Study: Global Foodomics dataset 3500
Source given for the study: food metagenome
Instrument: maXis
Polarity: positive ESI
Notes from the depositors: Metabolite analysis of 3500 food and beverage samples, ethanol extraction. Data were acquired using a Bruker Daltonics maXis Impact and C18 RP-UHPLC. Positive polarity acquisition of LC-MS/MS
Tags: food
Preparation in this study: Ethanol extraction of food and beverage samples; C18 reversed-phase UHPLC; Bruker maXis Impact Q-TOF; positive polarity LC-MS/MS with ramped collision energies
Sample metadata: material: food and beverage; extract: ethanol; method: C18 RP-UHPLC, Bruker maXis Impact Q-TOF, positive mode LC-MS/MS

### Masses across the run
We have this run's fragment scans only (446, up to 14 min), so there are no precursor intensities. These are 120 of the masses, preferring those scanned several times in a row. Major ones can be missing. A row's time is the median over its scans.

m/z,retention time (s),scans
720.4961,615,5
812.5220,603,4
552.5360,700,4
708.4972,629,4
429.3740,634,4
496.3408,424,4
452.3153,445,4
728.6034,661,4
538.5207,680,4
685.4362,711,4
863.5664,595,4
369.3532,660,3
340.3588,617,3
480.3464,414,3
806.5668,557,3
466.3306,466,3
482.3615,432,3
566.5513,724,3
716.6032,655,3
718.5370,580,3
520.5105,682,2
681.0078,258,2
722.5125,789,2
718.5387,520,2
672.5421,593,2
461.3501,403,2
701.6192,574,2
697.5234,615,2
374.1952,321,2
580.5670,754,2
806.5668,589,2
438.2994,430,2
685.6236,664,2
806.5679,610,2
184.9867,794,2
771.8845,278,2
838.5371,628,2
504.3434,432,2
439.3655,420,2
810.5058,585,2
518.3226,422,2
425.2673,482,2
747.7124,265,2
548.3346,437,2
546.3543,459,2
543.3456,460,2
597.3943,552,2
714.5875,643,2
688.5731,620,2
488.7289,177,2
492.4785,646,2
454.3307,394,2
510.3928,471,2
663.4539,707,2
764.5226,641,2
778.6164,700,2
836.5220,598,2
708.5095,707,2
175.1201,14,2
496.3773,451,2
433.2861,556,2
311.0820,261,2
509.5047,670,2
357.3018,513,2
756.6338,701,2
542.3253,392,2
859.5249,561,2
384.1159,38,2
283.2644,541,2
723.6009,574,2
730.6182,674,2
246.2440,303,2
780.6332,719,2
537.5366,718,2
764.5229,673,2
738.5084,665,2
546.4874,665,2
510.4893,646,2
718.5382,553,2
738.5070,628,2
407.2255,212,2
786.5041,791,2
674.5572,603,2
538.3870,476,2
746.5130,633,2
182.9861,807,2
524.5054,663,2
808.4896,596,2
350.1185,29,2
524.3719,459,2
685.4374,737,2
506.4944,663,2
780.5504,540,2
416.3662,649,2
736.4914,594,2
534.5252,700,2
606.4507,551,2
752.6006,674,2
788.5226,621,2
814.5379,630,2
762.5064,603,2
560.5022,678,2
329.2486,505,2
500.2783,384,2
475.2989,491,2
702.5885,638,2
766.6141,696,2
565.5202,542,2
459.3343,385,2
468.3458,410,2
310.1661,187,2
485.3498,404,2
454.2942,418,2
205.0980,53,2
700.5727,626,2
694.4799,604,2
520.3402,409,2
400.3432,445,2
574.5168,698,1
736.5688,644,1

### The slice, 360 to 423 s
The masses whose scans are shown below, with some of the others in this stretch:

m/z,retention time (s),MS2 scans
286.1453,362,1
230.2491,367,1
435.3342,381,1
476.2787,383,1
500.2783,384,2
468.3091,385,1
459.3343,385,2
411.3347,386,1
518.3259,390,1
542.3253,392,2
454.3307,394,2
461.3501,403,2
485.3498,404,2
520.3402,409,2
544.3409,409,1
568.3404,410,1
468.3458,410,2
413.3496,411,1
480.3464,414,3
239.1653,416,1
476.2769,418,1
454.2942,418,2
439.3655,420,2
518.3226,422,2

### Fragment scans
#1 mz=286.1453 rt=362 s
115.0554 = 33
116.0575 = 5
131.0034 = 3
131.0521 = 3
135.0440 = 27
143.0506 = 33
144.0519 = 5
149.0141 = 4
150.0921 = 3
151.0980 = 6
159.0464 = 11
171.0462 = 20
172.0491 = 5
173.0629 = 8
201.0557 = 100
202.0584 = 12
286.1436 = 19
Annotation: Tentative composition C17H20NO3+. A better scan would help confirm this.
Assigned peaks: 115.0554 = C9H7+; 143.0506 = C10H7O+; 171.0462 = C11H7O2+; 201.0557 = C12H9O3+; 286.1436 = C17H20NO3+ precursor

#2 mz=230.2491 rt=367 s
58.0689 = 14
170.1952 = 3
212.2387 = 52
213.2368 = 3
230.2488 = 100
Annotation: Likely formula C14H31NO ([M+H]+, ion C14H32NO+).
Candidates for C14H31NO [M+H]+, with the chance of each: 0.07 12-(dimethylamino)dodecan-6-ol, CCCCCC(O)CCCCCCN(C)C; 0.06 CCCCCCCCC(CN(C)C)C(C)O (in silico); 0.05 1-(undecylamino)propan-2-ol, CCCCCCCCCCCNCC(C)O; 0.82 other
Assigned peaks: 212.2387 = C14H30N+; 230.2488 = C14H32NO+ precursor

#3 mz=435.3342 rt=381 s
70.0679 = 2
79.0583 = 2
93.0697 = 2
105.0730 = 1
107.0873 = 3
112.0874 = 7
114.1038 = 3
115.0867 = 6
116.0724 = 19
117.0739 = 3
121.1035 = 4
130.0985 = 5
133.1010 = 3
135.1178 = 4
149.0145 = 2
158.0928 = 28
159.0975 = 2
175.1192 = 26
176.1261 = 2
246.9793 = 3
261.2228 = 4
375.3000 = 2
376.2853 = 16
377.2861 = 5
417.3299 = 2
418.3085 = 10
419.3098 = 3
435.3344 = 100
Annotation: Likely formula C24H42N4O3 ([M+H]+, ion C24H43N4O3+). Class: Carboxylic acids and derivatives.
Assigned peaks: 93.0697 = C7H9+; 112.0874 = C5H10N3+; 114.1038 = C5H12N3+; 115.0867 = C5H11N2O+; 116.0724 = C5H10NO2+; 130.0985 = C5H12N3O+; 135.1178 = C10H15+; 158.0928 = C6H12N3O2+; 261.2228 = C18H29O+; 418.3085 = C24H40N3O3+; 435.3344 = C24H43N4O3+ precursor

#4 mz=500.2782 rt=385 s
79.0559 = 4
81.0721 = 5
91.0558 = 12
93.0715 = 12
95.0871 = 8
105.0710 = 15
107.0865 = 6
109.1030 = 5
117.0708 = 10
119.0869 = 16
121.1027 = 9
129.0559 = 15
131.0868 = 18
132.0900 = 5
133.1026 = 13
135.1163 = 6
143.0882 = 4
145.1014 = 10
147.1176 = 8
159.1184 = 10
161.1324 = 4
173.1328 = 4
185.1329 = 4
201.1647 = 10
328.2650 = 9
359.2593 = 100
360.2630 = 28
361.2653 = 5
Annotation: Fragments are those of a lysophosphatidylethanolamine. Mass fits LPE 20:5, C25H42NO7P, as [M+H]+.
Assigned peaks: 91.0558 = C7H7+; 93.0715 = C7H9+; 95.0871 = C7H11+; 105.0710 = C8H9+; 107.0865 = C8H11+; 117.0708 = C9H9+; 119.0869 = C9H11+; 121.1027 = C9H13+; 129.0559 = C6H9O3+; 131.0868 = C10H11+; 133.1026 = C10H13+; 145.1014 = C11H13+; 147.1176 = C11H15+; 159.1184 = C12H15+; 173.1328 = C13H17+; 185.1329 = C14H17+; 201.1647 = C15H21+; 328.2650 = C22H34NO+; 359.2593 = C23H35O3+

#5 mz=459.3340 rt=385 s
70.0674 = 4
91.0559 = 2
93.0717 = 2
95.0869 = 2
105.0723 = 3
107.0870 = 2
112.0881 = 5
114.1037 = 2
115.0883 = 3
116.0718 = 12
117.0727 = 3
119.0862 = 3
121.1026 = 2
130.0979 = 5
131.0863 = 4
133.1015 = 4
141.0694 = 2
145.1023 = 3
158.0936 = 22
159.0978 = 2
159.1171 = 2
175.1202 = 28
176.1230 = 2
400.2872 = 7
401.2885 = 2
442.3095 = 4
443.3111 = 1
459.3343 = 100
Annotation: Likely formula C26H42N4O3 ([M+H]+, ion C26H43N4O3+). Class: Carboxylic acids and derivatives.
Assigned peaks: 91.0559 = C7H7+; 95.0869 = C7H11+; 107.0870 = C8H11+; 112.0881 = C5H10N3+; 114.1037 = C5H12N3+; 115.0883 = C5H11N2O+; 116.0718 = C5H10NO2+; 119.0862 = C9H11+; 121.1026 = C9H13+; 130.0979 = C5H12N3O+; 131.0863 = C10H11+; 133.1015 = C10H13+; 145.1023 = C11H13+; 158.0936 = C6H12N3O2+; 159.1171 = C12H15+; 175.1202 = C6H15N4O2+; 400.2872 = C25H38NO3+; 442.3095 = C26H40N3O3+; 459.3343 = C26H43N4O3+ precursor

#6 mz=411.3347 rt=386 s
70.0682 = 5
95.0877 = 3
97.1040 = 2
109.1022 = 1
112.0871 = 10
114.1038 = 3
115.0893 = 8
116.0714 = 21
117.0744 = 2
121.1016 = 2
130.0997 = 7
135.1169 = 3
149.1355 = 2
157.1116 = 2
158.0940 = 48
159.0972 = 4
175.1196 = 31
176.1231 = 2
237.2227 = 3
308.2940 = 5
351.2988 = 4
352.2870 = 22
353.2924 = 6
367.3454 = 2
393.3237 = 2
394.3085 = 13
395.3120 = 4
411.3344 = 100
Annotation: Tentatively the lipid FA 16:1 amide of arginine (C22H42N4O3, [M+H]+).
Assigned peaks: 112.0871 = C5H10N3+; 114.1038 = C5H12N3+; 116.0714 = C5H10NO2+; 121.1016 = C9H13+; 135.1169 = C10H15+; 158.0940 = C6H12N3O2+; 175.1196 = C6H15N4O2+; 237.2227 = C16H29O+; 352.2870 = C21H38NO3+; 394.3085 = C22H40N3O3+; 411.3344 = C22H43N4O3+ precursor

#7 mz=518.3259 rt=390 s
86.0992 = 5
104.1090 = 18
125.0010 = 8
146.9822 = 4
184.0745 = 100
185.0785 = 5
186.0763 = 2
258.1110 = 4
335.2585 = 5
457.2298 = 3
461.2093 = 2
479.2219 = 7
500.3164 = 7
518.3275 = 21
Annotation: Tentatively the lipid LPC 18:3 (C26H48NO7P, [M+H]+). A better scan would help confirm this.
Assigned peaks: 125.0010 = C2H6O4P+; 184.0745 = C5H15NO4P+; 258.1110 = C8H21NO6P+; 500.3164 = C26H47NO6P+; 518.3275 = C26H49NO7P+ precursor

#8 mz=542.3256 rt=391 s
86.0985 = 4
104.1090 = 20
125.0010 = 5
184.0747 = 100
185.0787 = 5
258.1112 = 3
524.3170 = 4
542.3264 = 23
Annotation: Lipid: LPC 20:5 (C28H48NO7P, [M+H]+).
Assigned peaks: 125.0010 = C2H6O4P+; 184.0747 = C5H15NO4P+; 542.3264 = C28H49NO7P+ precursor

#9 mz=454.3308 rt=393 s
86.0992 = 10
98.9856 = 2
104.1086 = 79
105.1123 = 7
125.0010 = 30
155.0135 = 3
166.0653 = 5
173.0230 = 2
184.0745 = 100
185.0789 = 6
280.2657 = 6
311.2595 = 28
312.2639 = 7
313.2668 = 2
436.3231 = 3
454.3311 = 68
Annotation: Likely the lipid LPC O-14:0 (C22H48NO6P, [M+H]+).
Assigned peaks: 104.1086 = C5H14NO+; 125.0010 = C2H6O4P+; 184.0745 = C5H15NO4P+; 311.2595 = C19H35O3+; 454.3311 = C22H49NO6P+ precursor

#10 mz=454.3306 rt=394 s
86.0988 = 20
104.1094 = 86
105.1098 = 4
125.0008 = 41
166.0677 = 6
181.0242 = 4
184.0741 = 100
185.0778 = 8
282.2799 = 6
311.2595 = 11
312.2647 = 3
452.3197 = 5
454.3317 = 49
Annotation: Likely the lipid LPC O-14:0 (C22H48NO6P, [M+H]+). A better scan would help confirm this.
Assigned peaks: 125.0008 = C2H6O4P+; 184.0741 = C5H15NO4P+; 282.2799 = C18H36NO+; 311.2595 = C19H35O3+; 454.3317 = C22H49NO6P+ precursor

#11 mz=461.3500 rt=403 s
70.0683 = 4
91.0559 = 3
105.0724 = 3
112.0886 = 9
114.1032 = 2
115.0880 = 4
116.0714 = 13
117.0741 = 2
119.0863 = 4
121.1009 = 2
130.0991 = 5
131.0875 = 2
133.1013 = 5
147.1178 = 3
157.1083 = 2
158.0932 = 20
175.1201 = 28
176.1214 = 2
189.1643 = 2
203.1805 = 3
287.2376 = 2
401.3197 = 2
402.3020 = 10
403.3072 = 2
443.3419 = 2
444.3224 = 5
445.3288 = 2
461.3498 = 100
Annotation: Lipid FA 20:4 amide of arginine (C26H44N4O3, [M+H]+), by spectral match. Belongs to N-acyl amide.
Assigned peaks: 112.0886 = C5H10N3+; 114.1032 = C5H12N3+; 115.0880 = C5H11N2O+; 116.0714 = C5H10NO2+; 119.0863 = C9H11+; 130.0991 = C5H12N3O+; 131.0875 = C10H11+; 133.1013 = C10H13+; 147.1178 = C11H15+; 158.0932 = C6H12N3O2+; 175.1201 = C6H15N4O2+; 189.1643 = C14H21+; 203.1805 = C15H23+; 401.3197 = C25H41N2O2+; 443.3419 = C26H43N4O2+; 461.3498 = C26H45N4O3+ precursor

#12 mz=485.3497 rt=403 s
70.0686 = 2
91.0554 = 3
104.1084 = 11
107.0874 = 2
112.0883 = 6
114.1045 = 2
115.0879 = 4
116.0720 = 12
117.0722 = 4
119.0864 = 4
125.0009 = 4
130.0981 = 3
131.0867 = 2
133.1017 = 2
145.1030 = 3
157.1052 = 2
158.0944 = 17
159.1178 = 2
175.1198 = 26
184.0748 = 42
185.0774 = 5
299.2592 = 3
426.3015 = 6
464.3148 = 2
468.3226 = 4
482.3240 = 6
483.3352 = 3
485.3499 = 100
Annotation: Formula C28H44N4O3 ([M+H]+), rings plus double bonds: 9. No structure assigned.
Assigned peaks: 91.0554 = C7H7+; 104.1084 = C5H14NO+; 112.0883 = C5H10N3+; 115.0879 = C5H11N2O+; 116.0720 = C5H10NO2+; 119.0864 = C9H11+; 130.0981 = C5H12N3O+; 131.0867 = C10H11+; 133.1017 = C10H13+; 145.1030 = C11H13+; 158.0944 = C6H12N3O2+; 159.1178 = C12H15+; 175.1198 = C6H15N4O2+; 184.0748 = C10H8N4+•; 485.3499 = C28H45N4O3+ precursor

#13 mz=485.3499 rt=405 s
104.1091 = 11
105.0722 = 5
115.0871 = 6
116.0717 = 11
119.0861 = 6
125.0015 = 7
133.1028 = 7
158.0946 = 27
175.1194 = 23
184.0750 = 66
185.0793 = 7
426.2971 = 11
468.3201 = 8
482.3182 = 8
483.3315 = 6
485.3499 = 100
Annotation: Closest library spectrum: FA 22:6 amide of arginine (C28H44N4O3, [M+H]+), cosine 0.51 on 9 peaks; too weak to name it. Formula: undetermined. By mass alone: 133.1028 C10H13+, 119.0861 C9H11+, 116.0717 C5H10NO2+, 115.0871 C5H11N2O+.

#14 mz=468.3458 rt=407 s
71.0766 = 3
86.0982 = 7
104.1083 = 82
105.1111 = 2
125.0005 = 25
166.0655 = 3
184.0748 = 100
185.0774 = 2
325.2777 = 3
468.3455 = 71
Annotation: Tentatively the lipid LPC O-15:0 (C23H50NO6P, [M+H]+).
Assigned peaks: 104.1083 = C5H14NO+; 125.0005 = C2H6O4P+; 184.0748 = C5H15NO4P+; 468.3455 = C23H51NO6P+ precursor

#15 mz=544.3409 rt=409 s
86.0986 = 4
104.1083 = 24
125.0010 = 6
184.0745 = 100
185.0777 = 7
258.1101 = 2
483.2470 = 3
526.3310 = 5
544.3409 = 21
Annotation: LPC 20:4, C28H50NO7P, [M+H]+; lysophosphatidylcholine by its class-specific fragments. Double-bond position and branching are not determined.
Assigned peaks: 104.1083 = C5H14NO+; 125.0010 = C2H6O4P+; 184.0745 = C5H15NO4P+; 526.3310 = C28H49NO6P+; 544.3409 = C28H51NO7P+ precursor

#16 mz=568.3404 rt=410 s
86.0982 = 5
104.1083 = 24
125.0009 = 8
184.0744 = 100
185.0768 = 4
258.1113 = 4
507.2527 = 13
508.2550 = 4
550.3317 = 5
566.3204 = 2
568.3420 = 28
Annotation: Fragments are those of a lysophosphatidylcholine. Mass fits LPC 22:6, C30H50NO7P, as [M+H]+.
Assigned peaks: 104.1083 = C5H14NO+; 125.0009 = C2H6O4P+; 184.0744 = C5H15NO4P+; 258.1113 = C8H21NO6P+; 550.3317 = C30H49NO6P+; 568.3420 = C30H51NO7P+ precursor

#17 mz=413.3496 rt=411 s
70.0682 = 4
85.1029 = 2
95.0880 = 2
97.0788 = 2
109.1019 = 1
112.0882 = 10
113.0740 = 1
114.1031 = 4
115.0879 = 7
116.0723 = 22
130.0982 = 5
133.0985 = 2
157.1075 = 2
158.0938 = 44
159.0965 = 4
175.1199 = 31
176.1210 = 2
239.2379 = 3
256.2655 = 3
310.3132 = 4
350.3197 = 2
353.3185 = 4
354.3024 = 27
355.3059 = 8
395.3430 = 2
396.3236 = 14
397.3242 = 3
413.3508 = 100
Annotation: Likely formula C22H44N4O3 ([M+H]+, ion C22H45N4O3+).
Candidates for C22H44N4O3 [M+H]+, with the chance of each: 0.16 C16:0 N-Acyl Arginine, CCCCCCCCCCCCCCCC(=O)NC(CCCN=C(N)N)C(=O)O; 0.84 other
Assigned peaks: 112.0882 = C5H10N3+; 114.1031 = C5H12N3+; 115.0879 = C5H11N2O+; 116.0723 = C5H10NO2+; 130.0982 = C5H12N3O+; 133.0985 = C5H13N2O2+; 158.0938 = C6H12N3O2+; 175.1199 = C6H15N4O2+; 239.2379 = C16H31O+; 256.2655 = C16H34NO+; 310.3132 = C20H40NO+; 353.3185 = C21H41N2O2+; 354.3024 = C21H40NO3+; 396.3236 = C22H42N3O3+; 413.3508 = C22H45N4O3+ precursor

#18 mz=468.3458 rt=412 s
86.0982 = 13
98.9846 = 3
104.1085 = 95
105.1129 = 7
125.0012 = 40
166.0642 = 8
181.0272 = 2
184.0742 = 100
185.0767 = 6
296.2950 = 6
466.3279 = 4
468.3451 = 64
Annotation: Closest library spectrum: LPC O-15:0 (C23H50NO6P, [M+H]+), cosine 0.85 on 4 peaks; too weak to name it. Ranked ion formulas (unconfirmed): C23H51NO6P+, score 0.81. Top candidate: [M+H]+ of C23H50NO6P. Assuming C23H51NO6P+: assigned product ions: 184.0742 C5H15NO4P+, 166.0642 C5H13NO3P+, 125.0012 C2H6O4P+, 104.1085 C5H14NO+.

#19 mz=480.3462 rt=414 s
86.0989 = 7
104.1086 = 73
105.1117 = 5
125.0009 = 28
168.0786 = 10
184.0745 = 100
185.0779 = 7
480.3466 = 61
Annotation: Composition C24H51NO6P+; not identified further. Class: Glycerophospholipids.
Assigned peaks: 104.1086 = C5H14NO+; 125.0009 = C2H6O4P+; 168.0786 = C9H12O3+•; 184.0745 = C5H15NO4P+; 480.3466 = C24H51NO6P+ precursor

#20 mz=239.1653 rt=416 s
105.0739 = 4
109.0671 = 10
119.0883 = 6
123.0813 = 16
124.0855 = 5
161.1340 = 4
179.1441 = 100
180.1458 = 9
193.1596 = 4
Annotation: Likely formula C14H22O3 ([M+H]+, ion C14H23O3+).
Candidates for C14H22O3 [M+H]+, with the chance of each: 0.25 3,4-Dimethyl-5-pentyl-2-furanpropanoic acid, CCCCCc1oc(CCC(=O)O)c(C)c1C; 0.75 other
Assigned peaks: 123.0813 = C8H11O+; 179.1441 = C12H19O+

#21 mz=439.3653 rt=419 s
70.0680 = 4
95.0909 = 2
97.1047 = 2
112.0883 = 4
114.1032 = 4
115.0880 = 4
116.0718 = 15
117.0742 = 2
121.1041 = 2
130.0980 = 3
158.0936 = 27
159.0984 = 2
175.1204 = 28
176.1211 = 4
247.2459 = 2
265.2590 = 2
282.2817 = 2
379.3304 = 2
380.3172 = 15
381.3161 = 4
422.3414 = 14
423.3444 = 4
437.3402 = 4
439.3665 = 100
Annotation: Tentatively the lipid FA 18:1 amide of arginine (C24H46N4O3, [M+H]+).
Assigned peaks: 112.0883 = C5H10N3+; 114.1032 = C5H12N3+; 115.0880 = C5H11N2O+; 116.0718 = C5H10NO2+; 130.0980 = C5H12N3O+; 158.0936 = C6H12N3O2+; 175.1204 = C6H15N4O2+; 282.2817 = C18H36NO+; 381.3161 = C22H41N2O3+; 422.3414 = C24H44N3O3+; 439.3665 = C24H47N4O3+ precursor

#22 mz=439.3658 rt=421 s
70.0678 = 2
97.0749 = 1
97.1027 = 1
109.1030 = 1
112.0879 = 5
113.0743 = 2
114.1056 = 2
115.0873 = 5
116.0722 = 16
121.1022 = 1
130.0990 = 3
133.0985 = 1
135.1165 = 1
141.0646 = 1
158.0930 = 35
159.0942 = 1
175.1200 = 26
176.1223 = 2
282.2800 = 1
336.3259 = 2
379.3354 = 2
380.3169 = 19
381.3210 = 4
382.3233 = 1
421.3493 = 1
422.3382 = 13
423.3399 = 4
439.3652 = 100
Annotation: Tentatively the lipid FA 18:1 amide of arginine (C24H46N4O3, [M+H]+).
Assigned peaks: 112.0879 = C5H10N3+; 115.0873 = C5H11N2O+; 116.0722 = C5H10NO2+; 130.0990 = C5H12N3O+; 158.0930 = C6H12N3O2+; 175.1200 = C6H15N4O2+; 379.3354 = C23H43N2O2+; 439.3652 = C24H47N4O3+ precursor

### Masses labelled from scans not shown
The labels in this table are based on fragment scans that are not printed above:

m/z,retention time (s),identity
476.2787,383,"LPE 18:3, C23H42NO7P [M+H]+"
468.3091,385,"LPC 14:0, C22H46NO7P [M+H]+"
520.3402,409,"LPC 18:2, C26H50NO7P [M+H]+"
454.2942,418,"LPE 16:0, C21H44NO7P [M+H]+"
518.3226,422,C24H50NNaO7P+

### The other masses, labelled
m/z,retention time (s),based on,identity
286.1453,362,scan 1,tentatively C17H20NO3+
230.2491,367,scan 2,probably C14H31NO [M+H]+
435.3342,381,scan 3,probably C24H42N4O3 [M+H]+
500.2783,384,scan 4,"LPE 20:5, C25H42NO7P [M+H]+"
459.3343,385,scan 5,probably C26H42N4O3 [M+H]+
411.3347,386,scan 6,"tentatively FA 16:1 amide of arginine, C22H42N4O3 [M+H]+"
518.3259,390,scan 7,"tentatively LPC 18:3, C26H48NO7P [M+H]+"
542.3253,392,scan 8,"LPC 20:5, C28H48NO7P [M+H]+"
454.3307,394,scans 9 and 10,"likely LPC O-14:0, C22H48NO6P [M+H]+"
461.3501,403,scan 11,"putatively FA 20:4 amide of arginine, C26H44N4O3 [M+H]+"
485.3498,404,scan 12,probably C28H44N4O3 [M+H]+
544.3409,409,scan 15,"LPC 20:4, C28H50NO7P [M+H]+"
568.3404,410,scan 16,"LPC 22:6, C30H50NO7P [M+H]+"
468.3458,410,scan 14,"tentatively LPC O-15:0, C23H50NO6P [M+H]+"
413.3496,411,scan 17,probably C22H44N4O3 [M+H]+
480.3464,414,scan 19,C24H51NO6P+
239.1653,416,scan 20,probably C14H22O3 [M+H]+
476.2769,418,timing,probably [M+Na]+ of the molecule that gives 454.2942 (LPE 16:0)
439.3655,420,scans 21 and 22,"tentatively FA 18:1 amide of arginine, C24H46N4O3 [M+H]+"

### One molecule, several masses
- At 418 s, 2 masses probably come from one molecule, LPE 16:0 (C21H44NO7P): 454.2942 [M+H]+ and 476.2769 [M+Na]+.